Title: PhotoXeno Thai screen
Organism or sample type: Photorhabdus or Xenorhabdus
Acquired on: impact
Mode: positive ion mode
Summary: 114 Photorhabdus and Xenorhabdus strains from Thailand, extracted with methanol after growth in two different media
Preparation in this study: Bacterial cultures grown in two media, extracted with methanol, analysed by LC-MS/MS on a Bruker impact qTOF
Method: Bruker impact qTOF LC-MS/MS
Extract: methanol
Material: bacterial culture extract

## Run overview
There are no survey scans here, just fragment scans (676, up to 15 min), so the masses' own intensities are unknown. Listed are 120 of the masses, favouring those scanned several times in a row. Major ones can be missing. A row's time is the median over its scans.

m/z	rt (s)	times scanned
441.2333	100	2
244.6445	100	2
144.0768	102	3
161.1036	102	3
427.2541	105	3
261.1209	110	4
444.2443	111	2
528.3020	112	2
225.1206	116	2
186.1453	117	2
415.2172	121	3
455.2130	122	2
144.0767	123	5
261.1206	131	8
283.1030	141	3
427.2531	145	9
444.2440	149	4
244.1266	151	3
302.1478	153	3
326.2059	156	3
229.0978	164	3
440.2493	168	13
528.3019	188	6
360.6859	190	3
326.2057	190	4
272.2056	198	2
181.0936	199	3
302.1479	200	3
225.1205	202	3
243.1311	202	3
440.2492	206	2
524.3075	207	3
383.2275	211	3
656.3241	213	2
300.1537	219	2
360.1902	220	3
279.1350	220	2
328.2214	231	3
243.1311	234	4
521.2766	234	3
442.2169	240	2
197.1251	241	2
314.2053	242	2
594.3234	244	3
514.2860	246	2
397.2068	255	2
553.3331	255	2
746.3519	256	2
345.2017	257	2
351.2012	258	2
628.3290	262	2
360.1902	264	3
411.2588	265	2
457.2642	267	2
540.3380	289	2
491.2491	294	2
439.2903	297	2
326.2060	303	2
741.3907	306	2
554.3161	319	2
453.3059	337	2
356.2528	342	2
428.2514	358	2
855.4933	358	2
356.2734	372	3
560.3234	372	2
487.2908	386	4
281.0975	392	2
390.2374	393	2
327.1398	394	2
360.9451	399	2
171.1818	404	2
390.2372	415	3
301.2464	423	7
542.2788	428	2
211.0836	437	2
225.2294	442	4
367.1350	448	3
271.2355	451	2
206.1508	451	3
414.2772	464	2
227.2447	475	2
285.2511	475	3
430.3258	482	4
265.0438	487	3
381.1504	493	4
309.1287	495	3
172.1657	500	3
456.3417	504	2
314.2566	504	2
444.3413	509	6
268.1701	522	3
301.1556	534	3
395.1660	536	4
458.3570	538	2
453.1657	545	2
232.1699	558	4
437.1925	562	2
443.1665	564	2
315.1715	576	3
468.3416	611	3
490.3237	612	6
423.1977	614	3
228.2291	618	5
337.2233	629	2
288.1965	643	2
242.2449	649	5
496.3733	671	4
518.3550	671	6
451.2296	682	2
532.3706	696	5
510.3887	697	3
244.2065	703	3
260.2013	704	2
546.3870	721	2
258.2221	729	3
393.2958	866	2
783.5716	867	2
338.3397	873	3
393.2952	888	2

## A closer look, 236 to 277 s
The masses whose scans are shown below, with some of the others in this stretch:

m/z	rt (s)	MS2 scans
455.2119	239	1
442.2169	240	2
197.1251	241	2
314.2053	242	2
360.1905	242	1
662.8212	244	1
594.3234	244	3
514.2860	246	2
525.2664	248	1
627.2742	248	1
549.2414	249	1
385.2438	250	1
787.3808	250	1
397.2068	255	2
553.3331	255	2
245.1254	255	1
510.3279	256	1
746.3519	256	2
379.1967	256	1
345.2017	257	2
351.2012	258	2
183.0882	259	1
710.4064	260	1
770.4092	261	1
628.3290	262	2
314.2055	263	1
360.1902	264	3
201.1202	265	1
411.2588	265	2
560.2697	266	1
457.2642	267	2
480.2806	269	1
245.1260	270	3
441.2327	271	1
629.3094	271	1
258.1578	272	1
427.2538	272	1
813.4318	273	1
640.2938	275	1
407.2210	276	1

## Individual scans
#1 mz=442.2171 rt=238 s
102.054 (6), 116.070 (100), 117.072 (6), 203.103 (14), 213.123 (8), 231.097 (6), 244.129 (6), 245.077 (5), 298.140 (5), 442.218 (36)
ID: Fragments with one fitting formula: 116.070 C5H10NO2+, 102.054 C4H8NO2+.

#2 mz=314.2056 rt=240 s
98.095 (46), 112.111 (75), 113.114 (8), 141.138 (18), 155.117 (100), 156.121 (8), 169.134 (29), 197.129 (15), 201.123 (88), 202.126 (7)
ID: Likely formula C15H27N3O4 ([M+H]+, ion C15H28N3O4+).
Fragment ions:
- 98.095: C6H12N+
- 112.111: C7H14N+
- 141.138: C8H17N2+
- 155.117: C8H15N2O+
- 169.134: C9H17N2O+
- 197.129: C10H17N2O2+
- 201.123: C9H17N2O3+

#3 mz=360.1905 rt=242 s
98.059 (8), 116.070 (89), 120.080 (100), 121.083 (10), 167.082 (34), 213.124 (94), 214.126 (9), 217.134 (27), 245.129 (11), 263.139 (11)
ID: [M+H]+ of C19H25N3O4; probably Phe-Pro-Pro, NC(Cc1ccccc1)C(=O)N1CCCC1C(=O)N1CCCC1C(=O)O or a near isomer.
Fragment ions:
- 98.059: C5H8NO+
- 116.070: C5H10NO2+
- 167.082: C8H11N2O2+
- 213.124: C10H17N2O3+
- 217.134: C13H17N2O+
- 245.129: C14H17N2O2+
- 263.139: C14H19N2O3+ (C5H7NO lost)

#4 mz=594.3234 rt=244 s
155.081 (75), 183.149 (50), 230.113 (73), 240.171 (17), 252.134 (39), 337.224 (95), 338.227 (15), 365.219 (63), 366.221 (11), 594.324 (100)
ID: Tentatively CCC(C)C(NC(=O)C1CCCN1C(=O)CNC(=O)C1CCCN1)C(=O)N1CCCC1C(=O)NC(CC(N)=O)C(=O)O or a related isomer (C27H43N7O8, [M+H]+).
Fragment ions:
- 155.081: C7H11N2O2+
- 183.149: C10H19N2O+
- 594.324: precursor

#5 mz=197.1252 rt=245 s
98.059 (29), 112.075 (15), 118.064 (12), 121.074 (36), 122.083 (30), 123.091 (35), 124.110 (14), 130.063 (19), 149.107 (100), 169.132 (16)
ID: The ion is C10H17N2O2+. Possibly formed in the source.
Fragment ions:
- 98.059: C5H8NO+ (C5H9NO lost)
- 112.075: C6H10NO+ (C4H7NO lost)
- 118.064: C8H8N+
- 121.074: C7H9N2+ (C3H8O2 lost)
- 123.091: C7H11N2+ (C3H6O2 lost)
- 124.110: C8H14N+ (C2H3NO2 lost)
- 130.063: C9H8N+
- 149.107: C9H13N2+ (CH4O2 lost)
- 169.132: C9H17N2O+ (CO lost)

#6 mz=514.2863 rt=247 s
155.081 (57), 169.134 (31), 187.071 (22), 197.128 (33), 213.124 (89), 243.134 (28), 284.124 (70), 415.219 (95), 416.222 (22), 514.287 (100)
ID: Likely formula C23H39N5O8 ([M+H]+, ion C23H40N5O8+).
Fragment ions:
- 155.081: C7H11N2O2+
- 169.134: C9H17N2O+
- 187.071: C7H11N2O4+
- 197.128: C10H17N2O2+
- 284.124: C12H18N3O5+
- 514.287: precursor

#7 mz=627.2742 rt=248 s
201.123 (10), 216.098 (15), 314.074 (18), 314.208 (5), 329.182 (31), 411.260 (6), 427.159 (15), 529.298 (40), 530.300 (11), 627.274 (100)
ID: Precursor loses H3PO4 to 529.298.

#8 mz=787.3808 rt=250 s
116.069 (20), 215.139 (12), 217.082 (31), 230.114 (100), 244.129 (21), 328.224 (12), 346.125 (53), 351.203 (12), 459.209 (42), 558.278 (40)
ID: Tentative composition C33H55N8O14+.
Fragment ions:
- 116.069: C5H10NO2+
- 215.139: C10H19N2O3+

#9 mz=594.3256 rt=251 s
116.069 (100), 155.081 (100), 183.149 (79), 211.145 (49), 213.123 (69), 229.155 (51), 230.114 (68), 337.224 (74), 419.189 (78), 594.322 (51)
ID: Tentatively CCC(C)C(NC(=O)C1CCCN1C(=O)CNC(=O)C1CCCN1)C(=O)N1CCCC1C(=O)NC(CC(N)=O)C(=O)O or a related isomer (C27H43N7O8, [M+H]+). A better scan would help confirm this.
Fragment ions:
- 116.069: C5H10NO2+
- 155.081: C7H11N2O2+
- 183.149: C10H19N2O+
- 213.123: C10H17N2O3+
- 229.155: C11H21N2O3+
- 594.322: precursor

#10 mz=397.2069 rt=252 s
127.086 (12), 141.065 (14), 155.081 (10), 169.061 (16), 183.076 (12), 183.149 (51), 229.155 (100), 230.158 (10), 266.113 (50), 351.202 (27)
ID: Likely formula C18H28N4O6 ([M+H]+, ion C18H29N4O6+).
Candidates for C18H28N4O6 [M+H]+, with the chance of each:
- CCC(C)C(NC(=O)C1CCCN1C(=O)CNC(=O)C1CCC(=O)N1)C(=O)O (in silico) 0.18
- CC(C)CC(NC(=O)C1CCCN1C(=O)CNC(=O)C1CCC(=O)N1)C(=O)O (in silico) 0.05
- not listed 0.77
Fragment ions:
- 127.086: C6H11N2O+
- 141.065: C6H9N2O2+
- 155.081: C7H11N2O2+
- 169.061: C7H9N2O3+
- 183.076: C8H11N2O3+
- 183.149: C10H19N2O+
- 351.202: C17H27N4O4+ (CH2O2 lost)

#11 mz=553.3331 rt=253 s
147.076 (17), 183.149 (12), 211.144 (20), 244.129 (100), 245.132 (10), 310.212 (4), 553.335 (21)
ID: Tentatively CC(C)CC(N)C(=O)N1CCCC1C(=O)NC(C(=O)N1CCCC1C(=O)NC(CCC(N)=O)C(=O)O)C(C)C or a related isomer (C26H44N6O7, [M+H]+).
Fragment ions:
- 147.076: C5H11N2O3+
- 183.149: C10H19N2O+
- 211.144: C11H19N2O2+
- 553.335: precursor

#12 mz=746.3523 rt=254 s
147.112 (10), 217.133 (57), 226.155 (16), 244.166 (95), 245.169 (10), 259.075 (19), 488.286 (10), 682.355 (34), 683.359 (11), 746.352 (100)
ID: Likely formula C35H51N7O9S ([M+H]+, ion C35H52N7O9S+). Class: Polypeptides.
Candidates for C35H51N7O9S [M+H]+, with the chance of each:
- CS(=O)CCC(NC(=O)C1CCC(=O)N1)C(=O)N1CCCC1C(=O)NC(Cc1ccccc1)C(=O)N1CCCC1C(=O)NC(CCCCN)C(=O)O (in silico) 0.20
- not listed 0.80
Fragment ions:
- 147.112: C6H15N2O2+
- 746.352: precursor

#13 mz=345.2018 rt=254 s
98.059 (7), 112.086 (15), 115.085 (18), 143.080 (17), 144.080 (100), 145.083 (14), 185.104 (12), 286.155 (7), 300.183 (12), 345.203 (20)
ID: Precursor loses CH3NO to 300.183. Fragments with one fitting formula: 115.085 C5H11N2O+.

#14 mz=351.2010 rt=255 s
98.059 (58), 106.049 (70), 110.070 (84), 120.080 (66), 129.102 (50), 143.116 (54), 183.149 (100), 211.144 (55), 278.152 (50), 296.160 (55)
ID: Tentative formulas, best first: C17H27N4O4+, score 0.12. Fragments with one fitting formula: 106.049 C3H8NO3+.

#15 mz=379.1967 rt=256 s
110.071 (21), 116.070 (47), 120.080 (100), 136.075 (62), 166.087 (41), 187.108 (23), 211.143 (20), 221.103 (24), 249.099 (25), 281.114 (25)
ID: Fragments with one fitting formula: 116.070 C5H10NO2+.

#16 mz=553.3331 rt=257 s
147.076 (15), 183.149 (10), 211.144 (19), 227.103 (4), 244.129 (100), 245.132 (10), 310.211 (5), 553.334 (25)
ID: Tentatively CC(C)CC(N)C(=O)N1CCCC1C(=O)NC(C(=O)N1CCCC1C(=O)NC(CCC(N)=O)C(=O)O)C(C)C or a related isomer (C26H44N6O7, [M+H]+).
Fragment ions:
- 147.076: C5H11N2O3+
- 183.149: C10H19N2O+
- 211.144: C11H19N2O2+
- 553.334: precursor

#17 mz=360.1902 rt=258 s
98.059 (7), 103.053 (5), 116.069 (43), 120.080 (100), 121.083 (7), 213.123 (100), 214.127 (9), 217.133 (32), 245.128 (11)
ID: [M+H]+ of C19H25N3O4; probably Phe-Pro-Pro, NC(Cc1ccccc1)C(=O)N1CCCC1C(=O)N1CCCC1C(=O)O or a near isomer. Class: Polypeptides.
Fragment ions:
- 98.059: C5H8NO+
- 103.053: C8H7+
- 116.069: C5H10NO2+
- 213.123: C10H17N2O3+
- 217.133: C13H17N2O+
- 245.128: C14H17N2O2+

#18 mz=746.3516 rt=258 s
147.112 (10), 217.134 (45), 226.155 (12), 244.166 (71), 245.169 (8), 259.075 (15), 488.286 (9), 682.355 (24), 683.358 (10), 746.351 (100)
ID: Likely formula C35H51N7O9S ([M+H]+, ion C35H52N7O9S+).
Candidates for C35H51N7O9S [M+H]+, with the chance of each:
- CS(=O)CCC(NC(=O)C1CCC(=O)N1)C(=O)N1CCCC1C(=O)NC(Cc1ccccc1)C(=O)N1CCCC1C(=O)NC(CCCCN)C(=O)O (in silico) 0.20
- not listed 0.80
Fragment ions:
- 147.112: C6H15N2O2+
- 226.155: C11H20N3O2+
- 746.351: precursor

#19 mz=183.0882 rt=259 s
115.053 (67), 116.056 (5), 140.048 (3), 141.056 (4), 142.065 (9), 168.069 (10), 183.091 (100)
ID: Harman, Cc1nccc2c1[nH]c1ccccc12; C12H10N2, [M+H]+. No standard was run.
Candidates for C12H10N2 [M+H]+, with the chance of each:
- Harman, Cc1nccc2c1[nH]c1ccccc12 0.93
- not listed 0.07
Fragment ions:
- 115.053: C9H7+ (C3H4N2 lost)
- 140.048: C10H6N+ (C2H5N lost)
- 142.065: C10H8N+ (C2H3N lost)
- 183.091: precursor

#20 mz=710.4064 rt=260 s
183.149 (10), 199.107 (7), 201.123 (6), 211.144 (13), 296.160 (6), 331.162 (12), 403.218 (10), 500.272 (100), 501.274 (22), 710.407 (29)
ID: No annotation.

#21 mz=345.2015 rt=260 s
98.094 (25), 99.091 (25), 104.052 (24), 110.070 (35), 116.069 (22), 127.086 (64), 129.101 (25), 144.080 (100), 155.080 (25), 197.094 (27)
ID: Fragments with one fitting formula: 116.069 C5H10NO2+, 99.091 C5H11N2+, 98.094 C6H12N+.

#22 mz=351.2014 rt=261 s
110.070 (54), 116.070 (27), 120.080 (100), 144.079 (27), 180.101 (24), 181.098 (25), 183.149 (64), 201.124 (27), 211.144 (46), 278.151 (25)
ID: Fragments with one fitting formula: 116.070 C5H10NO2+.

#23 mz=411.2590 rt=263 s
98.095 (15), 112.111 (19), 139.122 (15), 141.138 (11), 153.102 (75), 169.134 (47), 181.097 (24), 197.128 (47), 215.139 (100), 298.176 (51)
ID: Likely formula C20H34N4O5 ([M+H]+, ion C20H35N4O5+).
Fragment ions:
- 98.095: C6H12N+
- 112.111: C7H14N+
- 139.122: C8H15N2+
- 141.138: C8H17N2+
- 153.102: C8H13N2O+
- 169.134: C9H17N2O+
- 181.097: C9H13N2O2+
- 197.128: C10H17N2O2+
- 215.139: C10H19N2O3+

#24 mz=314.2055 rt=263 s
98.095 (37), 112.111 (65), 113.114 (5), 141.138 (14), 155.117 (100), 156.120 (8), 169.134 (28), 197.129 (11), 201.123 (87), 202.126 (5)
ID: Likely formula C15H27N3O4 ([M+H]+, ion C15H28N3O4+).
Fragment ions:
- 98.095: C6H12N+
- 112.111: C7H14N+
- 141.138: C8H17N2+
- 155.117: C8H15N2O+
- 169.134: C9H17N2O+
- 197.129: C10H17N2O2+
- 201.123: C9H17N2O3+

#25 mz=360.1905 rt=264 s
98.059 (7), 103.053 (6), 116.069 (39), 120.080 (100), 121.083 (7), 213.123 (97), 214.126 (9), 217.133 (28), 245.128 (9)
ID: [M+H]+ of C19H25N3O4; probably Phe-Pro-Pro, NC(Cc1ccccc1)C(=O)N1CCCC1C(=O)N1CCCC1C(=O)O or a near isomer. Class: Polypeptides.
Fragment ions:
- 98.059: C5H8NO+
- 103.053: C8H7+
- 116.069: C5H10NO2+
- 213.123: C10H17N2O3+
- 217.133: C13H17N2O+
- 245.128: C14H17N2O2+

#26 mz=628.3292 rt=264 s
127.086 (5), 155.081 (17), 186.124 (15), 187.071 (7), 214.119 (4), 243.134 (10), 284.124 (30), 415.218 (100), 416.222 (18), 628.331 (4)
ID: Likely formula C27H45N7O10 ([M+H]+, ion C27H46N7O10+).
Candidates for C27H45N7O10 [M+H]+, with the chance of each:
- CCC(C)C(NC(=O)C(CCC(=O)O)NC(=O)CNC(=O)C1CCCN1C(=O)C(NC(=O)C(N)CC(N)=O)C(C)C)C(=O)O (in silico) 0.08
- CC(C)CC(NC(=O)C(CCC(=O)O)NC(=O)CNC(=O)C1CCCN1C(=O)C(NC(=O)C(N)CC(N)=O)C(C)C)C(=O)O (in silico) 0.03
- not listed 0.89
Fragment ions:
- 127.086: C6H11N2O+
- 155.081: C7H11N2O2+
- 186.124: C8H16N3O2+
- 628.331: precursor

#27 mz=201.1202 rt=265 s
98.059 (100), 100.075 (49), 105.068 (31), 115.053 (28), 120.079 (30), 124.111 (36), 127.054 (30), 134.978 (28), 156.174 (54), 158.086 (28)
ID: The ion is C9H17N2O3+. Possibly formed in the source.

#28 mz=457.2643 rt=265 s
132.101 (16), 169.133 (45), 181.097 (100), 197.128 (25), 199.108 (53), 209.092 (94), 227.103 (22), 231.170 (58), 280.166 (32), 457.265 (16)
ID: Likely formula C21H36N4O7 ([M+H]+, ion C21H37N4O7+).
Candidates for C21H36N4O7 [M+H]+, with the chance of each:
- CC(C)CC(NC(=O)C(NC(=O)C1CCCN1C(=O)C(N)CCC(=O)O)C(C)C)C(=O)O (in silico) 0.07
- CCC(C)C(NC(=O)C(NC(=O)C1CCCN1C(=O)C(N)CCC(=O)O)C(C)C)C(=O)O (in silico) 0.04
- not listed 0.89
Fragment ions:
- 132.101: C6H14NO2+
- 169.133: C9H17N2O+
- 181.097: C9H13N2O2+
- 197.128: C10H17N2O2+
- 199.108: C9H15N2O3+
- 209.092: C10H13N2O3+
- 457.265: precursor

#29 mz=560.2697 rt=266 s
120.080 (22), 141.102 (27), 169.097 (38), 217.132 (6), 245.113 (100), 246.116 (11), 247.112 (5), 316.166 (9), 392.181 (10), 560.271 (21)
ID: [M+H]+ of C27H37N5O8; probably CC(N)C(=O)N1CCCC1C(=O)NC(Cc1ccccc1)C(=O)N1CCCC1C(=O)NC(CCC(=O)O)C(=O)O or a near isomer.
Fragment ions:
- 141.102: C7H13N2O+
- 169.097: C8H13N2O2+
- 217.132: C13H17N2O+
- 247.112: C18H15O+
- 560.271: precursor

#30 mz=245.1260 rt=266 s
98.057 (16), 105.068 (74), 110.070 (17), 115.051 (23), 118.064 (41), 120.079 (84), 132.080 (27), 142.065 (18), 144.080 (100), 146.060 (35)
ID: Likely formula C14H16N2O2 ([M+H]+, ion C14H17N2O2+).
Fragment ions:
- 105.068: C8H9+
- 118.064: C8H8N+
- 132.080: C9H10N+
- 142.065: C10H8N+
- 144.080: C10H10N+
- 146.060: C9H8NO+ (C5H9NO lost)

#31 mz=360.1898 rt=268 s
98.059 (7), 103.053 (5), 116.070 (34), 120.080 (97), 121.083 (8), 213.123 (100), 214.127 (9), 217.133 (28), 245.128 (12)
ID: [M+H]+ of C19H25N3O4; probably Phe-Pro-Pro, NC(Cc1ccccc1)C(=O)N1CCCC1C(=O)N1CCCC1C(=O)O or a near isomer.
Fragment ions:
- 98.059: C5H8NO+
- 103.053: C8H7+
- 116.070: C5H10NO2+
- 213.123: C10H17N2O3+
- 217.133: C13H17N2O+
- 245.128: C14H17N2O2+

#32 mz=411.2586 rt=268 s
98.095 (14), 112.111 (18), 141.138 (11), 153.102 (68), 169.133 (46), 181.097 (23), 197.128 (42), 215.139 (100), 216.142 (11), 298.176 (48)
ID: Likely formula C20H34N4O5 ([M+H]+, ion C20H35N4O5+).
Fragment ions:
- 98.095: C6H12N+
- 112.111: C7H14N+
- 141.138: C8H17N2+
- 153.102: C8H13N2O+
- 169.133: C9H17N2O+
- 181.097: C9H13N2O2+
- 197.128: C10H17N2O2+
- 215.139: C10H19N2O3+

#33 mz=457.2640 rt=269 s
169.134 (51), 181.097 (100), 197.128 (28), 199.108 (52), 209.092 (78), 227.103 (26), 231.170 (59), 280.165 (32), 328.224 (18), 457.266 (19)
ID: Likely formula C21H36N4O7 ([M+H]+, ion C21H37N4O7+). Class: Polypeptides.
Candidates for C21H36N4O7 [M+H]+, with the chance of each:
- CC(C)CC(NC(=O)C(NC(=O)C1CCCN1C(=O)C(N)CCC(=O)O)C(C)C)C(=O)O (in silico) 0.07
- CCC(C)C(NC(=O)C(NC(=O)C1CCCN1C(=O)C(N)CCC(=O)O)C(C)C)C(=O)O (in silico) 0.04
- not listed 0.89
Fragment ions:
- 169.134: C9H17N2O+
- 181.097: C9H13N2O2+
- 197.128: C10H17N2O2+
- 199.108: C9H15N2O3+
- 209.092: C10H13N2O3+
- 457.266: precursor

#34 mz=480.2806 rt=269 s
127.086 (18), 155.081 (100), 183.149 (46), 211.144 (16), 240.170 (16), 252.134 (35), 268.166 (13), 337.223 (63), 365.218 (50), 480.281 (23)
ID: Tentatively CCC(C)C(NC(=O)C1CCCN1C(=O)CNC(=O)C1CCCN1)C(=O)N1CCCC1C(=O)O or a related isomer (C23H37N5O6, [M+H]+).
Candidates for C23H37N5O6 [M+H]+, with the chance of each:
- CCC(C)C(NC(=O)C1CCCN1C(=O)CNC(=O)C1CCCN1)C(=O)N1CCCC1C(=O)O 0.35
- CC(C)CC(NC(=O)C1CCCN1C(=O)CNC(=O)C1CCCN1)C(=O)N1CCCC1C(=O)O (in silico) 0.04
- not listed 0.61
Fragment ions:
- 127.086: C6H11N2O+
- 155.081: C7H11N2O2+
- 183.149: C10H19N2O+
- 211.144: C11H19N2O2+
- 240.170: C12H22N3O2+
- 365.218: C18H29N4O4+
- 480.281: precursor

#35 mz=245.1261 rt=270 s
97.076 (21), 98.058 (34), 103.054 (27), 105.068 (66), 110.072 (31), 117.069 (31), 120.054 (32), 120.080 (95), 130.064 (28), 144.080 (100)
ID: Tentative composition C14H17N2O2+.
Candidates for C14H16N2O2 [M+H]+, with the chance of each:
- cyclo(L-Phe-D-Pro), O=C1NC(Cc2ccccc2)C(=O)N2CCCC12 0.10
- CCOC(=O)C1Cc2c([nH]c3ccccc23)CN1 0.04
- not listed 0.86
Fragment ions:
- 97.076: C5H9N2+
- 98.058: C5H8NO+
- 103.054: C8H7+
- 105.068: C8H9+
- 117.069: C9H9+
- 130.064: C9H8N+
- 144.080: C10H10N+

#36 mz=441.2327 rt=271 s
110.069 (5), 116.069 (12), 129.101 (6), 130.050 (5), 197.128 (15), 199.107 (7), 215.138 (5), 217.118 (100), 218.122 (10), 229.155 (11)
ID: Tentative composition C20H33N4O7+. This ion alone may not settle the call.
Fragment ions:
- 110.069: C5H8N3+
- 116.069: C5H10NO2+
- 129.101: C6H13N2O+
- 130.050: C5H8NO3+
- 197.128: C10H17N2O2+
- 199.107: C9H15N2O3+
- 215.138: C10H19N2O3+
- 217.118: C9H17N2O4+
- 229.155: C11H21N2O3+

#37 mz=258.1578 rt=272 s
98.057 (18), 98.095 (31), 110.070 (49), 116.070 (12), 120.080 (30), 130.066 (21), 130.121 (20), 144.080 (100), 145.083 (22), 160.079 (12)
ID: Tentative formulas, best first: C15H20N3O+, score 0.66. If right, neutral C15H19N3O, [M+H]+. If C15H20N3O+: fragments: 144.080 C10H10N+, 130.121 C7H16NO+, 130.066 C9H8N+, 110.070 C5H8N3+, 98.095 C6H12N+.

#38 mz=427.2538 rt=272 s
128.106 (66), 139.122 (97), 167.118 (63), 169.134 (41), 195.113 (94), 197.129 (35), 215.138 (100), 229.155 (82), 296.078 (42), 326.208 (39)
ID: Tentative composition C20H35N4O6+. A better scan would help confirm this.
Fragment ions:
- 128.106: C7H14NO+
- 139.122: C8H15N2+
- 167.118: C9H15N2O+
- 169.134: C9H17N2O+
- 195.113: C10H15N2O2+
- 197.129: C10H17N2O2+
- 215.138: C10H19N2O3+

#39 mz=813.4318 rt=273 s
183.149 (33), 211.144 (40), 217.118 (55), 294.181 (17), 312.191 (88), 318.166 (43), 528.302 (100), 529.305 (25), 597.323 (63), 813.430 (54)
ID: Likely formula C36H60N8O13 ([M+H]+, ion C36H61N8O13+).
Fragment ions:
- 183.149: C10H19N2O+
- 211.144: C11H19N2O2+
- 813.430: precursor

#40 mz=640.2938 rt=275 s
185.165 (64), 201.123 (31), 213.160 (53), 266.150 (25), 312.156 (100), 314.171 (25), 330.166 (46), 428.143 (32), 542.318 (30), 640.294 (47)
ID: Likely formula C25H46N5O12P ([M+H]+, ion C25H47N5O12P+).
Fragment ions:
- 185.165: C10H21N2O+
- 213.160: C11H21N2O2+
- 428.143: C14H27N3O10P+
- 542.318: C25H44N5O8+ (H3PO4 lost)
- 640.294: precursor

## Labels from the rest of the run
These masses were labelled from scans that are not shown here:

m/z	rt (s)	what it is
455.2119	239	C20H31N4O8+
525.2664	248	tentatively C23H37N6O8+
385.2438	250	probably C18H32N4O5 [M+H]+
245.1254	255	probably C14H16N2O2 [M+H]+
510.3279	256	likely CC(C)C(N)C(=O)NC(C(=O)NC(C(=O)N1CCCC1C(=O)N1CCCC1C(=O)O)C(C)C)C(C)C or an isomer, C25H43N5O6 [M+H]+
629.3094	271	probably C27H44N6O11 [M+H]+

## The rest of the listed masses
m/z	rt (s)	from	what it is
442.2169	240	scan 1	unlabelled
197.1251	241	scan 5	probably C10H17N2O2+
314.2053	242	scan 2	probably C15H27N3O4 [M+H]+
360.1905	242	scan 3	likely Phe-Pro-Pro or an isomer, C19H25N3O4 [M+H]+
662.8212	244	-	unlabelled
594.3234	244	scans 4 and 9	tentatively CCC(C)C(NC(=O)C1CCCN1C(=O)CNC(=O)C1CCCN1)C(=O)N1CCCC1C(=O)NC(CC(N)=O)C(=O)O or an isomer, C27H43N7O8 [M+H]+
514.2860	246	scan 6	probably C23H39N5O8 [M+H]+
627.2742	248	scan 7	unlabelled
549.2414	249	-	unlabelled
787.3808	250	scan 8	tentatively C33H55N8O14+
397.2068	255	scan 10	probably C18H28N4O6 [M+H]+
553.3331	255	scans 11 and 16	tentatively CC(C)CC(N)C(=O)N1CCCC1C(=O)NC(C(=O)N1CCCC1C(=O)NC(CCC(N)=O)C(=O)O)C(C)C or an isomer, C26H44N6O7 [M+H]+
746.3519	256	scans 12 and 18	probably C35H51N7O9S [M+H]+
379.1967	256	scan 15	unlabelled
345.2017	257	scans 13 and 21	unlabelled
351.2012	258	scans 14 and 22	unlabelled
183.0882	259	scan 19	Harman, C12H10N2 [M+H]+
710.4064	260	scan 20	unlabelled
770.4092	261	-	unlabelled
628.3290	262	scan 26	probably C27H45N7O10 [M+H]+
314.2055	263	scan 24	probably C15H27N3O4 [M+H]+
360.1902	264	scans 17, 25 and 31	likely Phe-Pro-Pro or an isomer, C19H25N3O4 [M+H]+
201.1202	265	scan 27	probably C9H17N2O3+
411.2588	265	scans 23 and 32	probably C20H34N4O5 [M+H]+
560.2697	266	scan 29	likely CC(N)C(=O)N1CCCC1C(=O)NC(Cc1ccccc1)C(=O)N1CCCC1C(=O)NC(CCC(=O)O)C(=O)O or an isomer, C27H37N5O8 [M+H]+
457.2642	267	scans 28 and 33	probably C21H36N4O7 [M+H]+
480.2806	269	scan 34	tentatively CCC(C)C(NC(=O)C1CCCN1C(=O)CNC(=O)C1CCCN1)C(=O)N1CCCC1C(=O)O or an isomer, C23H37N5O6 [M+H]+
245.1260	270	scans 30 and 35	probably C14H16N2O2 [M+H]+
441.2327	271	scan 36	tentatively C20H33N4O7+
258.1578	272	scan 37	unlabelled
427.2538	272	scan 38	tentatively C20H35N4O6+
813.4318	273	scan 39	probably C36H60N8O13 [M+H]+
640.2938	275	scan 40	probably C25H46N5O12P [M+H]+
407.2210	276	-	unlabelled